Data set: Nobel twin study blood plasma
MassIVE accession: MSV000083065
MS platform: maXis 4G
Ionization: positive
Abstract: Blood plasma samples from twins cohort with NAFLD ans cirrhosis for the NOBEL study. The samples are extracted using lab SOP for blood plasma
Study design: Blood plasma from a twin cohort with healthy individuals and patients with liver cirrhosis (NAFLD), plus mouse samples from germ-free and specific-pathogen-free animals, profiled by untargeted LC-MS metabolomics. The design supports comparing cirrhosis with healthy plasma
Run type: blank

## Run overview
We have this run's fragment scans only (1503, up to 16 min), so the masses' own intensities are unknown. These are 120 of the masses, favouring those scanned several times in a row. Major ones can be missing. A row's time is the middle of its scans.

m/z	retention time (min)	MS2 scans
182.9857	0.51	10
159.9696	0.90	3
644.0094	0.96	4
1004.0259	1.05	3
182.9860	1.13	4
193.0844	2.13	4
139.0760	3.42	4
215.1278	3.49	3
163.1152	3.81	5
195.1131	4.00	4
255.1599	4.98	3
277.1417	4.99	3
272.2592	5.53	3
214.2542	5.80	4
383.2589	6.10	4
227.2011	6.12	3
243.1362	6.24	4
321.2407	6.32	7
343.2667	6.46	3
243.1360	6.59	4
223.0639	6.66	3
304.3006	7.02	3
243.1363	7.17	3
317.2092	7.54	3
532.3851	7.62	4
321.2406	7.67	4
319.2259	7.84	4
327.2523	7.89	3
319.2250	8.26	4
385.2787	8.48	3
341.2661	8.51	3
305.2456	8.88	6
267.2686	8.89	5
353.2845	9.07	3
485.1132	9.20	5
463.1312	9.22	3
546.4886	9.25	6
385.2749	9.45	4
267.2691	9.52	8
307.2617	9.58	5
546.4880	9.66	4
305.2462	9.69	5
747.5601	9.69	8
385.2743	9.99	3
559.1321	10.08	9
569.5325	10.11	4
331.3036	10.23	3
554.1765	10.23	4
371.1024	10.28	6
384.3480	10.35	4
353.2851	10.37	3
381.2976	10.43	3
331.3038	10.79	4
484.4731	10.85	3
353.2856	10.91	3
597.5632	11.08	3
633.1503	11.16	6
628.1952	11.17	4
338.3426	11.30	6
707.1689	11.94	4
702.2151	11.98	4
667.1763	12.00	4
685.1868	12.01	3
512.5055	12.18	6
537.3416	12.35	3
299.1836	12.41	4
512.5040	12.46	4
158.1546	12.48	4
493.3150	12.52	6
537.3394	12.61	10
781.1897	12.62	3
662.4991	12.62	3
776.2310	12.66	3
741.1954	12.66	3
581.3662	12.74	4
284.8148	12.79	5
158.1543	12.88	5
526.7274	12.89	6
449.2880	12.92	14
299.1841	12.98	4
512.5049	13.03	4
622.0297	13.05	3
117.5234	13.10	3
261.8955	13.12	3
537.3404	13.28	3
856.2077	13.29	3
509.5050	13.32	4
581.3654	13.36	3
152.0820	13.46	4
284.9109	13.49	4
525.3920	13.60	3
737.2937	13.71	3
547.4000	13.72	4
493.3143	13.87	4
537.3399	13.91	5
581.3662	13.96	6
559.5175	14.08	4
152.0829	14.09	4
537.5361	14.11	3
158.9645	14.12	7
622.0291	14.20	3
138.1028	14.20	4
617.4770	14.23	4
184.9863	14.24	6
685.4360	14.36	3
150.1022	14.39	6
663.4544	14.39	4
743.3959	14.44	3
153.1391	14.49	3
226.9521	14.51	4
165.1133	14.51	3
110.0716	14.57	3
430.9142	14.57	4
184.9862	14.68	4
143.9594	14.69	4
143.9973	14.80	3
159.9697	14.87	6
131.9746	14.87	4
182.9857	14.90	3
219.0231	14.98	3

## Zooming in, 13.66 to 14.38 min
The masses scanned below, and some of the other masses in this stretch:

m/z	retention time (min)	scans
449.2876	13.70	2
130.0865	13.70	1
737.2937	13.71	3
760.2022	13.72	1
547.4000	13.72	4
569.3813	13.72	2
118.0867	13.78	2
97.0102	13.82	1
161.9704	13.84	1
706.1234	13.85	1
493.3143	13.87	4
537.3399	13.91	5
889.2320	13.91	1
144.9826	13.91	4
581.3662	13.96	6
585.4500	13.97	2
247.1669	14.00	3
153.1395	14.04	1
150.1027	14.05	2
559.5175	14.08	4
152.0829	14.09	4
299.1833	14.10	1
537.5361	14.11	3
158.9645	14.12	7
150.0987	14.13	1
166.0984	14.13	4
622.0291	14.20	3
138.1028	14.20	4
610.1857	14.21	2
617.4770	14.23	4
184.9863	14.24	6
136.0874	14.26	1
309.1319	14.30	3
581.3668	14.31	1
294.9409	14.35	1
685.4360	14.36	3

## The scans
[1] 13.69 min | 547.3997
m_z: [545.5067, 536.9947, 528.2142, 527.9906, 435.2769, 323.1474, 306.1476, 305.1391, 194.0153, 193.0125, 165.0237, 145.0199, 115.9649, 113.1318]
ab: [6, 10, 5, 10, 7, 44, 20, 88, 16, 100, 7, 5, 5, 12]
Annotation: Likely formula C33H54O6 ([M+H]+, ion C33H55O6+). Estimated probability 0.85.
Annotated peaks:
323.1474 C17H23O6+
306.1476 C17H22O5+•
305.1391 C17H21O5+
193.0125 C9H5O5+
113.1318 C8H17+

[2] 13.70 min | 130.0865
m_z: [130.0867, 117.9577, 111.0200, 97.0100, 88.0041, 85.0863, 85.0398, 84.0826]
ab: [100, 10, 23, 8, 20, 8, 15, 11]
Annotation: The ion is C6H12NO2+.

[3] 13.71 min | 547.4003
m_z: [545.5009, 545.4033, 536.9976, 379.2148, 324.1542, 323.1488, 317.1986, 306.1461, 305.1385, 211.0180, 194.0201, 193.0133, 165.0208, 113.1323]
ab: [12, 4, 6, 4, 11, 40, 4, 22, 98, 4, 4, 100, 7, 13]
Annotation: Likely formula C33H54O6 ([M+H]+, ion C33H55O6+). Estimated probability 0.95.
Annotated peaks:
323.1488 C17H23O6+
306.1461 C17H22O5+•
305.1385 C17H21O5+
193.0133 C9H5O5+
113.1323 C8H17+
Structure candidates for C33H54O6 [M+H]+, most likely first:
22% trioctyl benzene-1,2,4-tricarboxylate, CCCCCCCCOC(=O)c1ccc(C(=O)OCCCCCCCC)c(C(=O)OCCCCCCCC)c1
18% Tris(2-ethylhexyl)trimellitate, CCCCC(CC)COC(=O)c1ccc(C(=O)OCC(CC)CCCC)c(C(=O)OCC(CC)CCCC)c1
9% tris(6-methylheptyl) benzene-1,2,4-tricarboxylate, CC(C)CCCCCOC(=O)c1ccc(C(=O)OCCCCCC(C)C)c(C(=O)OCCCCCC(C)C)c1
4% trioctan-2-yl benzene-1,2,4-tricarboxylate, CCCCCCC(C)OC(=O)c1ccc(C(=O)OC(C)CCCCCC)c(C(=O)OC(C)CCCCCC)c1
3% tris(2-ethylhexyl) benzene-1,2,3-tricarboxylate, CCCCC(CC)COC(=O)c1cccc(C(=O)OCC(CC)CCCC)c1C(=O)OCC(CC)CCCC
44% other

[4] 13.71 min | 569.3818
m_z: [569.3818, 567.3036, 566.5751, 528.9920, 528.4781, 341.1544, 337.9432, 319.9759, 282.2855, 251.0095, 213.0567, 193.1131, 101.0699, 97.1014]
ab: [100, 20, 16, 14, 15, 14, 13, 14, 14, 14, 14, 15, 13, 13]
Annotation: Elutes with scan 1, and the two masses fit one molecule, C33H54O6, as [M+H]+ there and [M+Na]+ here. The ion is then C33H54NaO6+.

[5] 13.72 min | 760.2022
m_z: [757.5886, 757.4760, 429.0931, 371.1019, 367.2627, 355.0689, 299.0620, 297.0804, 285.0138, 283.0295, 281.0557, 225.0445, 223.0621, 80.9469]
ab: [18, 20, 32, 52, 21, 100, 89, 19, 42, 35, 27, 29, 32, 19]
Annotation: Reads as siloxane background ion. A better scan would help confirm this. Estimated probability 0.93.

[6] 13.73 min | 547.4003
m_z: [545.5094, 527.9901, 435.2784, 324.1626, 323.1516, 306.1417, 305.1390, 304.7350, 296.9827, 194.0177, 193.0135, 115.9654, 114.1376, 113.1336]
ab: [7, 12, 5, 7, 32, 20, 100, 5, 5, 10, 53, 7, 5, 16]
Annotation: Likely formula C33H54O6 ([M+H]+, ion C33H55O6+). A better scan would help confirm this. Estimated probability 0.74.
Annotated peaks:
305.1390 C17H21O5+
193.0135 C9H5O5+
Structure candidates for C33H54O6 [M+H]+, most likely first:
30% trioctyl benzene-1,2,4-tricarboxylate, CCCCCCCCOC(=O)c1ccc(C(=O)OCCCCCCCC)c(C(=O)OCCCCCCCC)c1
15% Tris(2-ethylhexyl)trimellitate, CCCCC(CC)COC(=O)c1ccc(C(=O)OCC(CC)CCCC)c(C(=O)OCC(CC)CCCC)c1
5% tris(6-methylheptyl) benzene-1,2,4-tricarboxylate, CC(C)CCCCCOC(=O)c1ccc(C(=O)OCCCCCC(C)C)c(C(=O)OCCCCCC(C)C)c1
50% other

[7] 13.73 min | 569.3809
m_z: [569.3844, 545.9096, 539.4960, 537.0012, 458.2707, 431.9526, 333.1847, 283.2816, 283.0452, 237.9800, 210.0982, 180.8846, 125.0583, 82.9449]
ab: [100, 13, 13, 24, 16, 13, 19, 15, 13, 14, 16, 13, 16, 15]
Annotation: Comes out with scan 1, and together they fit one molecule, C33H54O6, as [M+H]+ there and [M+Na]+ here. So this ion is probably C33H54NaO6+.

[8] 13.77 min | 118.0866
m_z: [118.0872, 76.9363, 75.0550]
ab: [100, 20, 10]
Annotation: Ion formula probably C5H12NO2+. A better scan would help confirm this.

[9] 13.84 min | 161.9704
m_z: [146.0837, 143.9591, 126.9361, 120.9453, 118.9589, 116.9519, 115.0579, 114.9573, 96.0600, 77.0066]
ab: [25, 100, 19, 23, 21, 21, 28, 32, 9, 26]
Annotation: Reads as inorganic or metal-containing ion. Estimated probability 0.65.

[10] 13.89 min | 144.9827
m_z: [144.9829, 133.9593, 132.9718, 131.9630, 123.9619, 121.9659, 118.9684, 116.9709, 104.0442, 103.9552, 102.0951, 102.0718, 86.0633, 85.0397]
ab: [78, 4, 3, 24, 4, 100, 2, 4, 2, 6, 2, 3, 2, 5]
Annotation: Reads as inorganic or metal-containing ion. Estimated probability 0.80.

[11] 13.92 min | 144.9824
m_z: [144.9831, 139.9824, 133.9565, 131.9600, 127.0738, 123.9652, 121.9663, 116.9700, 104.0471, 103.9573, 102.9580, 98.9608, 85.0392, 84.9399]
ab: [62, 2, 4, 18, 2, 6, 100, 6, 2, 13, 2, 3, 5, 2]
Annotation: Reads as inorganic or metal-containing ion. Estimated probability 0.80.

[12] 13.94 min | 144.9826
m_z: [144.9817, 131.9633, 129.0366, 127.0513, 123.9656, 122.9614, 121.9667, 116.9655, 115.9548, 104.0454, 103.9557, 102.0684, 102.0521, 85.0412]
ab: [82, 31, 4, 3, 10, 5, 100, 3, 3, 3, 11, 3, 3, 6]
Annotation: Reads as inorganic or metal-containing ion. Estimated probability 0.80.

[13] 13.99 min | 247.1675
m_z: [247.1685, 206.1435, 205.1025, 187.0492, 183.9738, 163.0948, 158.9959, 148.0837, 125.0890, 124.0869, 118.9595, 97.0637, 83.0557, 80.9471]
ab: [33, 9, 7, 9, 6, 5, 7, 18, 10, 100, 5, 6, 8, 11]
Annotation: Ion formula probably C12H19N6+. A better scan would help confirm this. Estimated probability 0.88.
Annotated peaks:
247.1685 precursor
124.0869 C6H10N3+

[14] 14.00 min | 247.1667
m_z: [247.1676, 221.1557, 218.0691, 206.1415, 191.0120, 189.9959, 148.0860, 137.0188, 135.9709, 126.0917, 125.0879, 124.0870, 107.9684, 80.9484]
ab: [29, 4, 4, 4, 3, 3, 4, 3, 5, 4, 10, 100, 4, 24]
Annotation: The ion is C12H19N6+. A better scan would help confirm this. Estimated probability 0.97.
Annotated peaks:
247.1676 precursor
148.0860 C8H10N3+
124.0870 C6H10N3+

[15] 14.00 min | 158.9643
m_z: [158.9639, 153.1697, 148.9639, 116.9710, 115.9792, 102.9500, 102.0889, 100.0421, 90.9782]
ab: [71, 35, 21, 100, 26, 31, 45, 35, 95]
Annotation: Reads as salt cluster ion. Estimated probability 0.65.

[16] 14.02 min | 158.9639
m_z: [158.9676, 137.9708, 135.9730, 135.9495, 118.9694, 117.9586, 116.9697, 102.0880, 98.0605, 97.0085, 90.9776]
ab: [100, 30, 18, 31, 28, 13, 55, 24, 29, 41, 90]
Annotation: Reads as salt cluster ion. Estimated probability 0.65.

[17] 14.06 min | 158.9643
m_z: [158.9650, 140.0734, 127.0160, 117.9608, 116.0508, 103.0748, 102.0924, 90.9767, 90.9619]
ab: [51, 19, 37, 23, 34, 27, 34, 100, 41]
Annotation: Reads as salt cluster ion. A better scan would help confirm this. Estimated probability 0.78.

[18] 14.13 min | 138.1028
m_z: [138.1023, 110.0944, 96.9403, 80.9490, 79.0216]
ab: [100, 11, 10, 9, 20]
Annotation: Likely formula C7H11N3 ([M+H]+, ion C7H12N3+).

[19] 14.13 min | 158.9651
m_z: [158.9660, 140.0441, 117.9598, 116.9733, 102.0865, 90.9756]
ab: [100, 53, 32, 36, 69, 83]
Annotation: Reads as salt cluster ion. A better scan would help confirm this. Estimated probability 0.77.

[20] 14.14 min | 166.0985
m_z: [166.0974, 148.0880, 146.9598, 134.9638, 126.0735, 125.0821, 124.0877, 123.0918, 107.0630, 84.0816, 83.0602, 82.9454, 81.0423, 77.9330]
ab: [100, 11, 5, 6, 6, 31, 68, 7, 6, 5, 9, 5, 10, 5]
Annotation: Likely formula C8H11N3O ([M+H]+, ion C8H12N3O+). A better scan would help confirm this. Estimated probability 0.77.
Annotated peaks:
166.0974 precursor
124.0877 C6H10N3+
123.0918 C7H11N2+
84.0816 C5H10N+
83.0602 C4H7N2+
Structure candidates for C8H11N3O [M+H]+, most likely first:
7% N-(2,5-dimethylpyrimidin-4-yl)acetamide, CC(=O)Nc1nc(C)ncc1C (in silico)
3% CC(=O)Nc1cnc(C)nc1C (in silico)
3% CC(=O)Nc1nc(C)cnc1C (in silico)
87% other

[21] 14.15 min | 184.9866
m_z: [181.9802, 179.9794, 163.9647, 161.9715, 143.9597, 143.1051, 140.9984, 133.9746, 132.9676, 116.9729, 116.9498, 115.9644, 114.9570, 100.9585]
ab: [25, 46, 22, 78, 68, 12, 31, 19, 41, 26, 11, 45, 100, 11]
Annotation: Reads as inorganic or metal-containing ion. Estimated probability 0.80.

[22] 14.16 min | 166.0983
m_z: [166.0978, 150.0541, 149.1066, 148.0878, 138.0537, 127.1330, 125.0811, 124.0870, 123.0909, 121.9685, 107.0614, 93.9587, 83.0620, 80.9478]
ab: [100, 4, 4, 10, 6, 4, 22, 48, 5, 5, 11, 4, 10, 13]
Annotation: Likely formula C8H11N3O ([M+H]+, ion C8H12N3O+). A better scan would help confirm this. Estimated probability 0.76.
Annotated peaks:
166.0978 precursor
148.0878 C8H10N3+
124.0870 C6H10N3+
123.0909 C7H11N2+

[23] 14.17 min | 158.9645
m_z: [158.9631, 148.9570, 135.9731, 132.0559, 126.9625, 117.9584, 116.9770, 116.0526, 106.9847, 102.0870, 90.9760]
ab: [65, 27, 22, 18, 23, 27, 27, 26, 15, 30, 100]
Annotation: Reads as salt cluster ion. Estimated probability 0.65.

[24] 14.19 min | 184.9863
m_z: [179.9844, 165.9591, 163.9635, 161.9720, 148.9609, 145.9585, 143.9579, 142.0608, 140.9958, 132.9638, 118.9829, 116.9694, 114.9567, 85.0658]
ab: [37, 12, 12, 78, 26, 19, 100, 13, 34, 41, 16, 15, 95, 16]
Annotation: Reads as inorganic or metal-containing ion. Estimated probability 0.80.

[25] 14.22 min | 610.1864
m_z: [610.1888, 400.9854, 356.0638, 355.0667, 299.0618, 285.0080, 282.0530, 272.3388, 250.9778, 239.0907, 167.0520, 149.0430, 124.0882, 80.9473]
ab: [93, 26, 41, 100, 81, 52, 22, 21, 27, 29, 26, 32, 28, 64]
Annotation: Reads as siloxane background ion. A better scan would help confirm this. Estimated probability 0.93.

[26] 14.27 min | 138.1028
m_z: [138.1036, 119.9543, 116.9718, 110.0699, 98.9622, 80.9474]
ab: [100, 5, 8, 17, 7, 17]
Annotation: Likely formula C7H11N3 ([M+H]+, ion C7H12N3+).

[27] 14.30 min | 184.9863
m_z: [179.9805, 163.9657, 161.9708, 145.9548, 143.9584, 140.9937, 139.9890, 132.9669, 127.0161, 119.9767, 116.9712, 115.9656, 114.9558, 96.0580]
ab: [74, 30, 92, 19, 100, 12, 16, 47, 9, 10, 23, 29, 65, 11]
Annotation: Reads as inorganic or metal-containing ion. Estimated probability 0.80.

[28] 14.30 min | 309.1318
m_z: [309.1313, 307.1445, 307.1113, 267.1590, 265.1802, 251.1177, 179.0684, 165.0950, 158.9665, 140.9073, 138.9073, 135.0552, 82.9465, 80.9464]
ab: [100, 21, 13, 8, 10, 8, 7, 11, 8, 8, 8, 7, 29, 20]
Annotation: No annotation.

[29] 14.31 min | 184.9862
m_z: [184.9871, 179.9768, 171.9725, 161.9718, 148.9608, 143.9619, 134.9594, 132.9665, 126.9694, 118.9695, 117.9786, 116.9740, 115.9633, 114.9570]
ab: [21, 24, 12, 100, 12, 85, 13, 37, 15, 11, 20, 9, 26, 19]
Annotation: Reads as inorganic or metal-containing ion. Estimated probability 0.80.

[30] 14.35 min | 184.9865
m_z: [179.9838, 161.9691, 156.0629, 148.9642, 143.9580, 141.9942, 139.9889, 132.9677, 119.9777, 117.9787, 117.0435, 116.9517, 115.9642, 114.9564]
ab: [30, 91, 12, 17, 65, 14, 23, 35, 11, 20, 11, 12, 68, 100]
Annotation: Reads as inorganic or metal-containing ion. Estimated probability 0.80.

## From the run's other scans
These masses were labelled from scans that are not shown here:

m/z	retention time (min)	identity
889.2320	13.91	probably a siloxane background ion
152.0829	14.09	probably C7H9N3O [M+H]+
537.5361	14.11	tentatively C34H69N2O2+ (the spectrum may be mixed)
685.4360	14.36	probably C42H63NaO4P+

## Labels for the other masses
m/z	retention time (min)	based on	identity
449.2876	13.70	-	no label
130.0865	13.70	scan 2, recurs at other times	probably C6H12NO2+ (perhaps background, or a peak's tail)
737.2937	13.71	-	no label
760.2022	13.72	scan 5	probably a siloxane background ion
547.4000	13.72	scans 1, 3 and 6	probably C33H54O6 [M+H]+
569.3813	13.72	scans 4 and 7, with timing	probably [M+Na]+ of the molecule that gives 547.4000 (C33H54O6)
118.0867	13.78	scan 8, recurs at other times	tentatively C5H12NO2+ (perhaps background, or a peak's tail)
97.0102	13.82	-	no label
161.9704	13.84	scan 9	probably an inorganic or metal-containing ion
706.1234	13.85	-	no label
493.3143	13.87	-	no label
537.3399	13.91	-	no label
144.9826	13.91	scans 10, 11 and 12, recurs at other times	probably an inorganic or metal-containing ion (perhaps background, or a peak's tail)
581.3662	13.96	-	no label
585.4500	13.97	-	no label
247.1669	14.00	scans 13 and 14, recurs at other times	tentatively C12H19N6+ (perhaps background, or a peak's tail)
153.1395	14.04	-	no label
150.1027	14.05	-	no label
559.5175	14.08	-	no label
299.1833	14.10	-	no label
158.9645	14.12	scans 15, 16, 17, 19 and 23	probably a salt cluster ion
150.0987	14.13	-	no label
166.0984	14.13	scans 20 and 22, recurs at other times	probably C8H11N3O [M+H]+ (perhaps background, or a peak's tail)
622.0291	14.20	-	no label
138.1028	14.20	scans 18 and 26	probably C7H11N3 [M+H]+
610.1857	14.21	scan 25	probably a siloxane background ion
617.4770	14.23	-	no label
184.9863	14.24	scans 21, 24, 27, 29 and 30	probably an inorganic or metal-containing ion
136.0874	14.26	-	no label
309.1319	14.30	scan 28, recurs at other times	no label (perhaps background, or a peak's tail)
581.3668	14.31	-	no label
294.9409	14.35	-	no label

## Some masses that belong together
- At 13.72 min, 2 masses probably come from one molecule, C33H54O6: 547.4000 [M+H]+ and 569.3813 [M+Na]+.